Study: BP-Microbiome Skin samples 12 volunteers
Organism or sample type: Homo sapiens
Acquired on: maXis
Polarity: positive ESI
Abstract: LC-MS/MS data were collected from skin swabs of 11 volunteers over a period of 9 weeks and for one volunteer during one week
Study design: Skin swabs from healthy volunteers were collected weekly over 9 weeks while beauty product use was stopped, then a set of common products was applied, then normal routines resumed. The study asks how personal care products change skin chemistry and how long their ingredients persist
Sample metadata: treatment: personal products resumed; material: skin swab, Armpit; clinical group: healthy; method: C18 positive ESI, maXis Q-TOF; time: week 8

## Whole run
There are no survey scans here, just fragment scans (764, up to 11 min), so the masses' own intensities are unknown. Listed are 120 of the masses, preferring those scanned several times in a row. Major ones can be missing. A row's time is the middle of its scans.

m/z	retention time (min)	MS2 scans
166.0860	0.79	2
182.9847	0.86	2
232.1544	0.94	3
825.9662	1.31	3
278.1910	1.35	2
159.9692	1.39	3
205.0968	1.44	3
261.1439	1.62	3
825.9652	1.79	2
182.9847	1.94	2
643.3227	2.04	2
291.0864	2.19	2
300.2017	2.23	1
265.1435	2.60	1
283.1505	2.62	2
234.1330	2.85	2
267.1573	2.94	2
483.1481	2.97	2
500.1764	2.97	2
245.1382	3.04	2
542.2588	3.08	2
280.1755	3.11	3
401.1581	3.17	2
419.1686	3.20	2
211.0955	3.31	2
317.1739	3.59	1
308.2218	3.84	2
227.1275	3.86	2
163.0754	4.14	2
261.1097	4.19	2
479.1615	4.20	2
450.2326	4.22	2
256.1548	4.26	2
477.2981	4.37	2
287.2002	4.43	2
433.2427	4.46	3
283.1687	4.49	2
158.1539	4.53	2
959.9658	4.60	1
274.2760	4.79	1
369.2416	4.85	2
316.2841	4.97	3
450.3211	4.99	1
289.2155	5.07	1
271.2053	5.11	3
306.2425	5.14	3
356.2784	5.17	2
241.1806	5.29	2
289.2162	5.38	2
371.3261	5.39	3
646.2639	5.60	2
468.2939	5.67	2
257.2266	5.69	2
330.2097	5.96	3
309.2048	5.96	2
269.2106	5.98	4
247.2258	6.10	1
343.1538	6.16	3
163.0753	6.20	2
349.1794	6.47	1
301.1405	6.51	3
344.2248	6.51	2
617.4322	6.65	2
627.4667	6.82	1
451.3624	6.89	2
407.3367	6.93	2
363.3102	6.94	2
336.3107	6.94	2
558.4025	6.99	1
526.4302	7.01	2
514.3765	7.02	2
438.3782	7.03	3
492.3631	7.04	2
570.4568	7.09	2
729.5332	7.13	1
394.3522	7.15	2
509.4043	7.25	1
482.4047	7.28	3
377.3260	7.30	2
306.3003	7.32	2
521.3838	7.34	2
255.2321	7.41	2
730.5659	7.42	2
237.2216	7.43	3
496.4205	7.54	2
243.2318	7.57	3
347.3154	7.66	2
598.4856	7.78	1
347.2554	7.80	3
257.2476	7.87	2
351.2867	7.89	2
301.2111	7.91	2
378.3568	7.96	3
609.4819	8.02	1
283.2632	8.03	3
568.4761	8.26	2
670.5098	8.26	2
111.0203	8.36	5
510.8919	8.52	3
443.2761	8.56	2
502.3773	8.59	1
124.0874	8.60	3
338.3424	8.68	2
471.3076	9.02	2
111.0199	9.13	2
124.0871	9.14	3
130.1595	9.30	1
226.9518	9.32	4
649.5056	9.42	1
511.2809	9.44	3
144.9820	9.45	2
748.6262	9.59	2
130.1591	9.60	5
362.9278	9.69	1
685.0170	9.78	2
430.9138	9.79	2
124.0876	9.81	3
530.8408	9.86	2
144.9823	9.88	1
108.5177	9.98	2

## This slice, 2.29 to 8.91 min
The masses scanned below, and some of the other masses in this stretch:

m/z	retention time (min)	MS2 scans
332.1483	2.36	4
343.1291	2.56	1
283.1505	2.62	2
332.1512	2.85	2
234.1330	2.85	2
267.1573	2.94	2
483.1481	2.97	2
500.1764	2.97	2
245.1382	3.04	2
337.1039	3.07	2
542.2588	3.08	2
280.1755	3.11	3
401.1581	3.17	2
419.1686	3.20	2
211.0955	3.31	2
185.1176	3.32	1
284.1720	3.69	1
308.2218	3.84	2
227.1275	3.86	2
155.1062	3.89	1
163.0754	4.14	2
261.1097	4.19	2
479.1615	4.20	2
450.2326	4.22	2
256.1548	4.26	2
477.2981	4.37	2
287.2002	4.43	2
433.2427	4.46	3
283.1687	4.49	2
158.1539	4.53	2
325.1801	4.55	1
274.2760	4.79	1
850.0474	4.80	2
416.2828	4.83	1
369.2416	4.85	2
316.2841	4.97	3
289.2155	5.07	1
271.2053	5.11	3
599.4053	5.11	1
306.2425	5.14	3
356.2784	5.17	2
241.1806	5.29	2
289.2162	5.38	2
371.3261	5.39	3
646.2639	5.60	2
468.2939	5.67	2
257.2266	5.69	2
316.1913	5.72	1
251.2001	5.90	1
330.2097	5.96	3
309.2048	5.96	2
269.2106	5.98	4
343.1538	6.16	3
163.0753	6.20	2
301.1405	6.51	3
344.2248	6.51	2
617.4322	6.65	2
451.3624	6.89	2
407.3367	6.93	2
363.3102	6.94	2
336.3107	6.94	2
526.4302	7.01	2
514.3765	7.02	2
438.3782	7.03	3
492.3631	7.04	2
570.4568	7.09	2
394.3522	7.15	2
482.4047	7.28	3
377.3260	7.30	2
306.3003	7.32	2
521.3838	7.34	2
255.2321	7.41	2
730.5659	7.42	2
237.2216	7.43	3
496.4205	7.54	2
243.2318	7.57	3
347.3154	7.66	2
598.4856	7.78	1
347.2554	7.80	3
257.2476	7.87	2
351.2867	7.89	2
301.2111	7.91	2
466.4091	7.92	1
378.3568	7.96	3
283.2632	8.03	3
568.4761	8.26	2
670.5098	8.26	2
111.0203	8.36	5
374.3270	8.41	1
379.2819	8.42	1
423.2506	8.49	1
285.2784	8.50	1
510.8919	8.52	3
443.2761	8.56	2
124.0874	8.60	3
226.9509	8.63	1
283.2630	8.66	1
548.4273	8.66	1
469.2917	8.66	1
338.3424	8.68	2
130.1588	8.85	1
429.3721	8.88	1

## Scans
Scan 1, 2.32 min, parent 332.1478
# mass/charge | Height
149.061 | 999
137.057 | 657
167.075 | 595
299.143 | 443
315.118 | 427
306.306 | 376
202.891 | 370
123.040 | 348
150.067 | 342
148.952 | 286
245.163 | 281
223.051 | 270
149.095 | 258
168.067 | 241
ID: Ion formula probably C18H22NO5+. This scan alone may not settle the call. Much of the strong signal is not assigned to this ion.

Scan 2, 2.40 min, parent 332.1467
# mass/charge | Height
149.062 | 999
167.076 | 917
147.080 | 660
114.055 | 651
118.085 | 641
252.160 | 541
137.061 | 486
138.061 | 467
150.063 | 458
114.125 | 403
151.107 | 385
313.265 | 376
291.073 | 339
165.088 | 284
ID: Ion formula probably C18H22NO5+. This scan alone may not settle the call. Much of the strong signal is not assigned to this ion.

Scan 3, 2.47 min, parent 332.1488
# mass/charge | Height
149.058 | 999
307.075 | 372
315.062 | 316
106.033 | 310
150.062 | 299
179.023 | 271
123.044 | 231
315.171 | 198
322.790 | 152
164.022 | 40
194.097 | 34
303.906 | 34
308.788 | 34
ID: Ion formula probably C18H22NO5+. Much of the strong signal is not assigned to this ion.

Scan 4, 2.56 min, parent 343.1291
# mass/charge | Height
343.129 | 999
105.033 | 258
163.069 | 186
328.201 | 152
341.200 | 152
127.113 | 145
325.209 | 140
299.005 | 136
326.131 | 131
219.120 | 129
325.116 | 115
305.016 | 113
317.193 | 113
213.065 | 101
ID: Precursor loses H2O to 325.116. Small ions: 127.113 C8H15O+. No confident formula. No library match.

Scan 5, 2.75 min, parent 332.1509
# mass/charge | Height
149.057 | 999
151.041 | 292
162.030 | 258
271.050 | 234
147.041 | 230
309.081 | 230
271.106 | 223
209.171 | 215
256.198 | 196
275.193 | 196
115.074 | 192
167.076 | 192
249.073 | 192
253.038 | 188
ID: Ion formula probably C18H22NO5+. This scan alone may not settle the call. Much of the strong signal is not assigned to this ion.

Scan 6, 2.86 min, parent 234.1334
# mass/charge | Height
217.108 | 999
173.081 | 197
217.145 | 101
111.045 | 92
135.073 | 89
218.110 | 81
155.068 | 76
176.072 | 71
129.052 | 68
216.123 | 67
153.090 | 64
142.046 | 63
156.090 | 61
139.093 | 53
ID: Tentatively Lactone G (AA-DEG), O=C1CCCCC(=O)OCCOCCO1 (C10H16O5, [M+NH4]+). This scan alone may not settle the call. Estimated probability 0.51.
Structure candidates for C10H16O5 [M+NH4]+, most likely first:
- Lactone G (AA-DEG), O=C1CCCCC(=O)OCCOCCO1 51%
- 6-O-ethenyl 1-O-(2-hydroxyethyl) hexanedioate, C=COC(=O)CCCCC(=O)OCCO 4%
- 6-(2-ethenoxyethoxy)-6-oxohexanoic acid, C=COCCOC(=O)CCCCC(=O)O 3%
- not listed 42%
Assigned peaks:
- m/z 111.045 C6H7O2+
- m/z 153.090 C9H13O2+
- m/z 173.081 C8H13O4+ (loss of C2H7NO)
- m/z 216.123 C10H18NO4+ (loss of H2O)
- m/z 217.108 C10H17O5+ (loss of NH3)

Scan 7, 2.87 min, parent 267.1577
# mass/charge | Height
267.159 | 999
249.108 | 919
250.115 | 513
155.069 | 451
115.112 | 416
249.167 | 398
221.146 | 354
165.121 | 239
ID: Ion formula probably C15H23O4+. This scan alone may not settle the call.

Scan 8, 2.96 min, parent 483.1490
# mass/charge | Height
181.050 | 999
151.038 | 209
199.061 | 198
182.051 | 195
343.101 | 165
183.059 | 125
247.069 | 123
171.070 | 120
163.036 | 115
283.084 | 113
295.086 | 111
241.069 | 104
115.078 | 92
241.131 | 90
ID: Ion formula probably C22H27O12+. This ion alone may not settle the call. Estimated probability 0.85.
Assigned peaks:
- m/z 151.038 C8H7O3+
- m/z 181.050 C9H9O4+
- m/z 199.061 C9H11O5+
- m/z 241.069 C11H13O6+
- m/z 343.101 C15H19O9+

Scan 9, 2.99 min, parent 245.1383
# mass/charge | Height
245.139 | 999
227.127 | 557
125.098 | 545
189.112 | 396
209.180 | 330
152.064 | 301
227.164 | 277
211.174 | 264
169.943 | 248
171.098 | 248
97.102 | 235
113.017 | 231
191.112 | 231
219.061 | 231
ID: Ion formula probably C12H21O5+. Much of the strong signal is not assigned to this ion.

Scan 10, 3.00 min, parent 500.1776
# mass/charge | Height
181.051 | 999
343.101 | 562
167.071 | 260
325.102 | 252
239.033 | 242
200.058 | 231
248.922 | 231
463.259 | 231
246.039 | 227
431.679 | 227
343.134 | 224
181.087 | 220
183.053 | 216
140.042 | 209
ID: Ion formula probably C22H30NO12+. Estimated probability 0.69.
Assigned peaks:
- m/z 167.071 C9H11O3+
- m/z 181.051 C9H9O4+
- m/z 181.087 C10H13O3+
- m/z 246.039 C12H8NO5+
- m/z 343.101 C15H19O9+

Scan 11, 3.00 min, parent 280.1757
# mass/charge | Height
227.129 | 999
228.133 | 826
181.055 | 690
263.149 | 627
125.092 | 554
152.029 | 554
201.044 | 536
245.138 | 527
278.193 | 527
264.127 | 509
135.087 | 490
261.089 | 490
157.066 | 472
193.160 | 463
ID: Ion formula probably C12H26NO6+. This scan alone may not settle the call. Much of the strong signal is not assigned to this ion.

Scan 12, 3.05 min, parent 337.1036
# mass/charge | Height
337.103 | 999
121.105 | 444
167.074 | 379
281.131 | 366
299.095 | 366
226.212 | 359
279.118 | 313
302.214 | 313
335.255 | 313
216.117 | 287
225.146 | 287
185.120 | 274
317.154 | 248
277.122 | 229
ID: Ion formula probably C18H18NaO5+. This ion alone may not settle the call. Much of the strong signal is not assigned to this ion.

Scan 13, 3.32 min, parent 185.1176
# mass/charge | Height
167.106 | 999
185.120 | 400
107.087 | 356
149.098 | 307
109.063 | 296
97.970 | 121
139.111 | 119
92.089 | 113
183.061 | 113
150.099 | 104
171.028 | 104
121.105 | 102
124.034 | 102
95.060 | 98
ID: Ion C10H17O3+, likely [M+H]+ of C10H16O3; structure open. Estimated probability 0.92.
Structure candidates for C10H16O3 [M+H]+, most likely first:
- 3-isopropenyl-6-oxoheptanoic acid, C=C(C)C(CCC(C)=O)CC(=O)O 26%
- CC1=CC(=O)OC(CC(C)C)C1O 9%
- 4,4-dimethyl-5-(3-oxobutyl)oxolan-2-one, CC(=O)CCC1OC(=O)CC1(C)C 4%
- not listed 61%
Assigned peaks:
- m/z 107.087 C8H11+ (loss of C2H6O3)
- m/z 109.063 C7H9O+ (loss of C3H8O2)
- m/z 139.111 C9H15O+ (loss of CH2O2)
- m/z 167.106 C10H15O2+ (loss of H2O)

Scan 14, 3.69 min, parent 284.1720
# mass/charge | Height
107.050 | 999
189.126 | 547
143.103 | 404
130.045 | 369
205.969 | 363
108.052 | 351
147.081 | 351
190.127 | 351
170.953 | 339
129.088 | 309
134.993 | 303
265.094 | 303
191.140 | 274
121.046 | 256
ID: Ion formula probably C19H23O2+. The selected precursor is its M+1 isotope peak.

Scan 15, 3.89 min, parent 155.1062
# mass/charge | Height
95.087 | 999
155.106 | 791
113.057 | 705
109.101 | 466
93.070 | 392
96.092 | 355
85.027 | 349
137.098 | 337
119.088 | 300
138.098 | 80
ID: Ion C9H15O2+, likely [M+H]+ of C9H14O2; structure open. Estimated probability 0.97.
Structure candidates for C9H14O2 [M+H]+, most likely first:
- Octahydrocoumarin, trans-(-)-, O=C1CCC2CCCCC2O1 33%
- 5-pent-1-enyloxolan-2-one, CCCC=CC1CCC(=O)O1 18%
- 5-(3-methylbut-1-enyl)oxolan-2-one, CC(C)C=CC1CCC(=O)O1 5%
- 5-(2,2-dimethylcyclopropyl)oxolan-2-one, CC1(C)CC1C1CCC(=O)O1 3%
- not listed 41%
Assigned peaks:
- m/z 85.027 C4H5O2+ (loss of C5H10)
- m/z 93.070 C7H9+ (loss of C2H6O2)
- m/z 95.087 C7H11+ (loss of C2H4O2)
- m/z 109.101 C8H13+ (loss of CH2O2)
- m/z 155.106 C9H15O2+ (precursor)

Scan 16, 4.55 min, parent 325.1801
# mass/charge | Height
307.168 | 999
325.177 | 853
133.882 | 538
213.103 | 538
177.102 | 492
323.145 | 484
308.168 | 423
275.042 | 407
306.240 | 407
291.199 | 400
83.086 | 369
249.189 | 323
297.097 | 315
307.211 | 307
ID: Precursor loses H2O to 307.168. Small ions: 83.086 C6H11+. No confident formula. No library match.

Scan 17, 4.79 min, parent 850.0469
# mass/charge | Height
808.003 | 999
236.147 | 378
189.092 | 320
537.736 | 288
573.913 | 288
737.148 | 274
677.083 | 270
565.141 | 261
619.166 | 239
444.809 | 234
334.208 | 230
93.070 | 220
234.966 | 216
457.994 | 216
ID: Precursor loses C3H6 to 808.003. Small ions: 93.070 C7H9+. No confident formula. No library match.

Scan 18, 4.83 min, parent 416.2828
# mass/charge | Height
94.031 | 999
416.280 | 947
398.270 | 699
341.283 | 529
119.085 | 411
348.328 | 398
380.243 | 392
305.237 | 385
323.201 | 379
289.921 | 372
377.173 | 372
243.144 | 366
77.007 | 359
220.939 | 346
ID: Precursor loses H2O to 398.270. Small ions: 119.085 C9H11+. No confident formula. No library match.

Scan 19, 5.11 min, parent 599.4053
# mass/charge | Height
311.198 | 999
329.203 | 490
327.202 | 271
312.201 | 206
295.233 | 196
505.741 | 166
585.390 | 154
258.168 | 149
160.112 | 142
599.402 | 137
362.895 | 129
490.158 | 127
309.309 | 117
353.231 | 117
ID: Small ions: 160.112 C11H14N+. Ranked ion formulas (unconfirmed): C35H55N2O6+, score 0.09. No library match.

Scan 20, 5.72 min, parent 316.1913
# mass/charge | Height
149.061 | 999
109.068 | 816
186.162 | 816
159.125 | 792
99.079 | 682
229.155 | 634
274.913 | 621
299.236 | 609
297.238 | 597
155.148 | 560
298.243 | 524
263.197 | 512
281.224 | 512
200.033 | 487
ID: Ion formula probably C19H26NO3+. Much of the strong signal is not assigned to this ion.

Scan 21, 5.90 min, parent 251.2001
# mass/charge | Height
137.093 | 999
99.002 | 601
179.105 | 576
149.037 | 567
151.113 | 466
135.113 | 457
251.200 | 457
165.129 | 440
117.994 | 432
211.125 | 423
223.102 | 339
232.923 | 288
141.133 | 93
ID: Ion formula probably C16H27O2+. This scan alone may not settle the call. Much of the strong signal is not assigned to this ion.

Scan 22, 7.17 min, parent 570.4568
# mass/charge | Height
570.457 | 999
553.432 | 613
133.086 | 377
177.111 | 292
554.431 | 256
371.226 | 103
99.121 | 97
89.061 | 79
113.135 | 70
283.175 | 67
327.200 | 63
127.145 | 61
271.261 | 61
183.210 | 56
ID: Composition C29H64NO9+; not identified further. Estimated probability 0.97.
Assigned peaks:
- m/z 89.061 C4H9O2+
- m/z 133.086 C6H13O3+
- m/z 177.111 C8H17O4+
- m/z 183.210 C13H27+
- m/z 271.261 C17H35O2+
- m/z 283.175 C12H27O7+
- m/z 327.200 C14H31O8+
- m/z 371.226 C16H35O9+
- m/z 553.432 C29H61O9+ (loss of NH3)
- m/z 554.431 C28H60NO9+ (loss of CH4)
- m/z 570.457 C29H64NO9+ (precursor)

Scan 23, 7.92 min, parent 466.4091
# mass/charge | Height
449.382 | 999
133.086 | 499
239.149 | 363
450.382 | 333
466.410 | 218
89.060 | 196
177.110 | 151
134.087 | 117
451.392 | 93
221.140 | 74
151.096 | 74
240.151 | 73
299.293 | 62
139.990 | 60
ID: Composition C25H56NO6+; not identified further. Estimated probability 0.99. Class: Organooxygen compounds.
Assigned peaks:
- m/z 151.096 C6H15O4+
- m/z 239.149 C10H23O6+
- m/z 449.382 C25H53O6+ (loss of NH3)
- m/z 450.382 C24H52NO6+ (loss of CH4)
- m/z 466.410 C25H56NO6+ (precursor)

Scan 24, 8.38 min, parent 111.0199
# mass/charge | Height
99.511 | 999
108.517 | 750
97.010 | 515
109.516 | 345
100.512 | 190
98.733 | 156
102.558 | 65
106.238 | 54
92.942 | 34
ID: Ion formula probably C2H8O3P+. This scan alone may not settle the call. Much of the strong signal is not assigned to this ion.

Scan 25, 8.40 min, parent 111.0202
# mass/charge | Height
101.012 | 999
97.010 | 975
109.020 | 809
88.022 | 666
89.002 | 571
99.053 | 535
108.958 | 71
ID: Ion formula probably C2H8O3P+. This scan alone may not settle the call. Much of the strong signal is not assigned to this ion.

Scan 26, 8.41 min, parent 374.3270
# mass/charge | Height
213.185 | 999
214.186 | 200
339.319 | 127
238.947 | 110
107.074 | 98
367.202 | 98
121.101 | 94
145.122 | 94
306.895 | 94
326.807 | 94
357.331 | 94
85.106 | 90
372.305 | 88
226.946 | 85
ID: Ion formula probably C21H44NO4+. This scan alone may not settle the call. Estimated probability 0.78.
Assigned peaks:
- m/z 121.101 C9H13+
- m/z 145.122 C8H17O2+
- m/z 213.185 C13H25O2+

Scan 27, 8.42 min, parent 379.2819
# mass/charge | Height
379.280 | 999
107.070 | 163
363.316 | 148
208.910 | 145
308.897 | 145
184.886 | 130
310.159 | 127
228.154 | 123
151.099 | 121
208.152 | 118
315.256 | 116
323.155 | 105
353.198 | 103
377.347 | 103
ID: Ion formula probably C21H40NaO4+. This ion alone may not settle the call. Much of the strong signal is not assigned to this ion.

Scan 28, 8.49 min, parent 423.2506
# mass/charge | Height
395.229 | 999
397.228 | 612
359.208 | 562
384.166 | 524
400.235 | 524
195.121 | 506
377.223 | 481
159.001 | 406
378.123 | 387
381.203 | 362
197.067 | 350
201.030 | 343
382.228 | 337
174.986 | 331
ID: Precursor loses C3H6 to 381.203. No confident formula. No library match.

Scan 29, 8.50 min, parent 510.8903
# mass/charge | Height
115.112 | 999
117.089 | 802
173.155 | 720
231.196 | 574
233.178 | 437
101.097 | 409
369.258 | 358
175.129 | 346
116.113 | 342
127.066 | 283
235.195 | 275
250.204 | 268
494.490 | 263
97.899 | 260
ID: Small ions: 173.155 C10H21O2+, 101.097 C6H13O+. No confident formula. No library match.

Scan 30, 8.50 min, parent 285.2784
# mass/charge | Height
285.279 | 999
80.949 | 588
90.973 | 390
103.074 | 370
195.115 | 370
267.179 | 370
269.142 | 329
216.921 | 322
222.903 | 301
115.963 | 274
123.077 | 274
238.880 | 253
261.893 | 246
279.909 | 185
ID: Ion formula probably C18H37O2+. This scan alone may not settle the call. Much of the strong signal is not assigned to this ion.

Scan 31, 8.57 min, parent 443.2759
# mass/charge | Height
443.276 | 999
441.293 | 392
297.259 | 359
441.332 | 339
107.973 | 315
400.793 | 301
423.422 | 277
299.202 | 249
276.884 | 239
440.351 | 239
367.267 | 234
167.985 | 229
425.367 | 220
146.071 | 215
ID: Ion formula probably C25H40NaO5+. This ion alone may not settle the call. Much of the strong signal is not assigned to this ion.

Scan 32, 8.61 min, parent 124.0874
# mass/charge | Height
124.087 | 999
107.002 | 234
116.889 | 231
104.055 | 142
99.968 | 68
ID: Ion formula probably C6H10N3+.

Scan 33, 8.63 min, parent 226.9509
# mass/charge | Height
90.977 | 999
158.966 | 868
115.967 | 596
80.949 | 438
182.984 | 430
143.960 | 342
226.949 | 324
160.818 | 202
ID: Likely salt cluster ion. This scan alone may not settle the call. Estimated probability 0.78.

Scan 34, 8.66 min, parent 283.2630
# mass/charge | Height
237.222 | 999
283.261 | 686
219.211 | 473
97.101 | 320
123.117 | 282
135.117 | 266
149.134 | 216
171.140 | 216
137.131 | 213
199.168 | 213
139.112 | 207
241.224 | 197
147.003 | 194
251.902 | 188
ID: Probably FA 16:1 ethyl ester, C18H34O2, as [M+H]+.

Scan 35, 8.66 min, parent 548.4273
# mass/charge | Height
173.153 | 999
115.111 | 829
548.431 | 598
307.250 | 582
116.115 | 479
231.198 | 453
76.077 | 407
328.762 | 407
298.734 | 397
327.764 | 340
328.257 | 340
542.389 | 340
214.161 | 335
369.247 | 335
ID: Small ions: 76.077 C3H10NO+. No confident formula. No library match.

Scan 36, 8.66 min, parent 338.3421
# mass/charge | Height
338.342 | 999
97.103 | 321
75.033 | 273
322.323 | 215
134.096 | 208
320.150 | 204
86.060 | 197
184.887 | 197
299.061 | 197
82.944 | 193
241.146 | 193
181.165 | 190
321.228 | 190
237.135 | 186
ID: Ion formula probably C22H44NO+. This scan alone may not settle the call.

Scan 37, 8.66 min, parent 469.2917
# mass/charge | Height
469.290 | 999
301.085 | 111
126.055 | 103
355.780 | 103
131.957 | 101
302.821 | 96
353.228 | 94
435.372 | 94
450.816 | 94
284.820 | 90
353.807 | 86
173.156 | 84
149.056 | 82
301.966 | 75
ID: Ion formula probably C27H42NaO5+. This ion alone may not settle the call.

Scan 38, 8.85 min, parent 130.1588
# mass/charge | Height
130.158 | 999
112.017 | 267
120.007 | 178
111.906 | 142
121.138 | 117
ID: Ion formula probably C8H20N+.

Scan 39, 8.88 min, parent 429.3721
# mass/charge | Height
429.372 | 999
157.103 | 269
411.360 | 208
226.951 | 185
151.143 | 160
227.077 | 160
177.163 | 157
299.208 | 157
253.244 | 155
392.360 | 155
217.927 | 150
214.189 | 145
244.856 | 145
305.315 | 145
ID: Ion formula probably C29H49O2+. Much of the strong signal is not assigned to this ion.

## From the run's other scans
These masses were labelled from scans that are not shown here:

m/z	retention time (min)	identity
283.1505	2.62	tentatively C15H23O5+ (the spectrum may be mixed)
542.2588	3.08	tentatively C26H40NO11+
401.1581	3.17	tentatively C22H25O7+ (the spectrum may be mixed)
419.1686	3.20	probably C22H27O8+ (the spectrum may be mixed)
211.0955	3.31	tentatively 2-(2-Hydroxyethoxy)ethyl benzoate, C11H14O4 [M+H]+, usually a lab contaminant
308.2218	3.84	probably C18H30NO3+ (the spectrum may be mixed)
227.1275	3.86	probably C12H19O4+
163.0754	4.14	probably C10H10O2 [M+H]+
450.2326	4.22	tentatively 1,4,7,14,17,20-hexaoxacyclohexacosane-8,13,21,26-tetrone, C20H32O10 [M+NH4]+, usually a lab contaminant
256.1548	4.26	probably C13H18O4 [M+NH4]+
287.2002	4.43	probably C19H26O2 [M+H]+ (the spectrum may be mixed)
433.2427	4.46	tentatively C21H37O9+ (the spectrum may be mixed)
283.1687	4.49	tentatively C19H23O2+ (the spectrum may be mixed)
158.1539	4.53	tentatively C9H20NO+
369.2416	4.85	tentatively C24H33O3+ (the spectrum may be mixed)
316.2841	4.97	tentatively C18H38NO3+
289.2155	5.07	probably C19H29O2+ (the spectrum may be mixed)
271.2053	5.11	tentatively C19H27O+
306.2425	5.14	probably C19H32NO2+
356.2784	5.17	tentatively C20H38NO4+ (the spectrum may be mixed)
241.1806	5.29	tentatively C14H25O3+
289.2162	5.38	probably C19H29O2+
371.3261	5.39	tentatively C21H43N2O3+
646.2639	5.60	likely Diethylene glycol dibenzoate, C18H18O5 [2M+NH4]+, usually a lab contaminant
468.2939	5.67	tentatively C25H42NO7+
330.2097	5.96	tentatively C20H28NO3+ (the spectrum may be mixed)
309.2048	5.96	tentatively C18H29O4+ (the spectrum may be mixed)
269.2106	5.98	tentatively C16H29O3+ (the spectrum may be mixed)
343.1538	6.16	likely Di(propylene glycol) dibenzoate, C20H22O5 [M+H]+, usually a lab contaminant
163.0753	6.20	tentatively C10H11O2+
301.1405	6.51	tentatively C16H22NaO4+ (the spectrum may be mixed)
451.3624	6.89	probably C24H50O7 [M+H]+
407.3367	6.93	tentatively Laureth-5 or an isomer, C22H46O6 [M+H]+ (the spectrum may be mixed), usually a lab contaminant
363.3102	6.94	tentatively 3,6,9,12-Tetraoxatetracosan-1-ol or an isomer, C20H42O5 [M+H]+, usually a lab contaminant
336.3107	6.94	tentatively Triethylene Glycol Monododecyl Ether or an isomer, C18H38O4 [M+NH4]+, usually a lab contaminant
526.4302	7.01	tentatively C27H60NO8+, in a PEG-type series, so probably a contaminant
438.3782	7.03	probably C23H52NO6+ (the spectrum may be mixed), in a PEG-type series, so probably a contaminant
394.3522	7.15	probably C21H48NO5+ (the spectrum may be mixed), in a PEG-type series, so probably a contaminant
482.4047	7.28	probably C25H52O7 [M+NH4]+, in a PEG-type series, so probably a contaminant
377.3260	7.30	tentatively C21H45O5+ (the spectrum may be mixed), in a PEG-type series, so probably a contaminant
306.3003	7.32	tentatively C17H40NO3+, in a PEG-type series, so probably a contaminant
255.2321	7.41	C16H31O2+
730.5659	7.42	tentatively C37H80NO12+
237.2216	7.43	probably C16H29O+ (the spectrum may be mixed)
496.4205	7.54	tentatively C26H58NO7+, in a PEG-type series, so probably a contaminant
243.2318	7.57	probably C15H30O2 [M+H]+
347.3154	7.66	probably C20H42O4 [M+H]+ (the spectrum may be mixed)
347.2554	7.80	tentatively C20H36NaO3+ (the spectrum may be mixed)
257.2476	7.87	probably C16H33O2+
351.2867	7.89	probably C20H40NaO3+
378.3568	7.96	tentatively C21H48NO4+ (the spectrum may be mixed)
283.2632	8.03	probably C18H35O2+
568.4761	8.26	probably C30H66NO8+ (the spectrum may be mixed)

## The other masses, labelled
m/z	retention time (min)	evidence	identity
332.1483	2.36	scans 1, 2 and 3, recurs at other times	tentatively C18H22NO5+ (the spectrum may be mixed) (perhaps background, or a peak's tail)
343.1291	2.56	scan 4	not assigned
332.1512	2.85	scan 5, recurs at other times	tentatively C18H22NO5+ (the spectrum may be mixed) (perhaps background, or a peak's tail)
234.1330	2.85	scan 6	tentatively Lactone G (AA-DEG), C10H16O5 [M+NH4]+, usually a lab contaminant
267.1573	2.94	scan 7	tentatively C15H23O4+
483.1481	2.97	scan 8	tentatively C22H27O12+
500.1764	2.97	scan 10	tentatively C22H30NO12+
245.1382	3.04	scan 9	tentatively C12H21O5+ (the spectrum may be mixed)
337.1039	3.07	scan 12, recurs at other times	tentatively C18H18NaO5+ (the spectrum may be mixed) (perhaps background, or a peak's tail)
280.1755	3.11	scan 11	tentatively C12H26NO6+ (the spectrum may be mixed)
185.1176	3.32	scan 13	probably C10H16O3 [M+H]+
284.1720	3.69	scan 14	perhaps an isotope peak of C19H23O2+
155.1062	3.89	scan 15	probably C9H14O2 [M+H]+
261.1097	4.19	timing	probably [M+Na]+ of the molecule that gives 256.1548 (C13H18O4)
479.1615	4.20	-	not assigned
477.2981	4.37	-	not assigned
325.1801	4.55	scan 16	not assigned
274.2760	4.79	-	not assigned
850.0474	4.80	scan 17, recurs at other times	not assigned (perhaps background, or a peak's tail)
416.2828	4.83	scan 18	not assigned
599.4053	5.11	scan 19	not assigned
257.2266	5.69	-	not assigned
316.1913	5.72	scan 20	tentatively C19H26NO3+ (the spectrum may be mixed)
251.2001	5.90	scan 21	tentatively C16H27O2+ (the spectrum may be mixed)
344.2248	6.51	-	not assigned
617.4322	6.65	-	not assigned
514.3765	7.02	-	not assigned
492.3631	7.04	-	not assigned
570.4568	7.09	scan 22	C29H64NO9+, in a PEG-type series, so probably a contaminant
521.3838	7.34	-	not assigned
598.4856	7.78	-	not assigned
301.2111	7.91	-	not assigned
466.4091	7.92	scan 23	C25H56NO6+
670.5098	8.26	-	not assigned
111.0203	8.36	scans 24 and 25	tentatively C2H8O3P+ (the spectrum may be mixed)
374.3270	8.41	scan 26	tentatively C21H44NO4+
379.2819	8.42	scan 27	tentatively C21H40NaO4+ (the spectrum may be mixed)
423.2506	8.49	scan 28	not assigned
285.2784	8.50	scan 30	tentatively C18H37O2+ (the spectrum may be mixed)
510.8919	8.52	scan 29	not assigned
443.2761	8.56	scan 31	tentatively C25H40NaO5+ (the spectrum may be mixed)
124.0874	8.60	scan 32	tentatively C6H10N3+
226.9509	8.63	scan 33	probably a salt cluster ion
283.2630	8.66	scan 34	likely FA 16:1 ethyl ester, C18H34O2 [M+H]+
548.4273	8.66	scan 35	not assigned
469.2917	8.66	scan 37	tentatively C27H42NaO5+
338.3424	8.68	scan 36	tentatively C22H44NO+
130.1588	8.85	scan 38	tentatively C8H20N+
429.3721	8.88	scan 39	tentatively C29H49O2+ (the spectrum may be mixed)

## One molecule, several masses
- At 4.26 min, 2 masses probably come from one molecule, C13H18O4: 256.1548 [M+NH4]+ and 261.1097 [M+Na]+.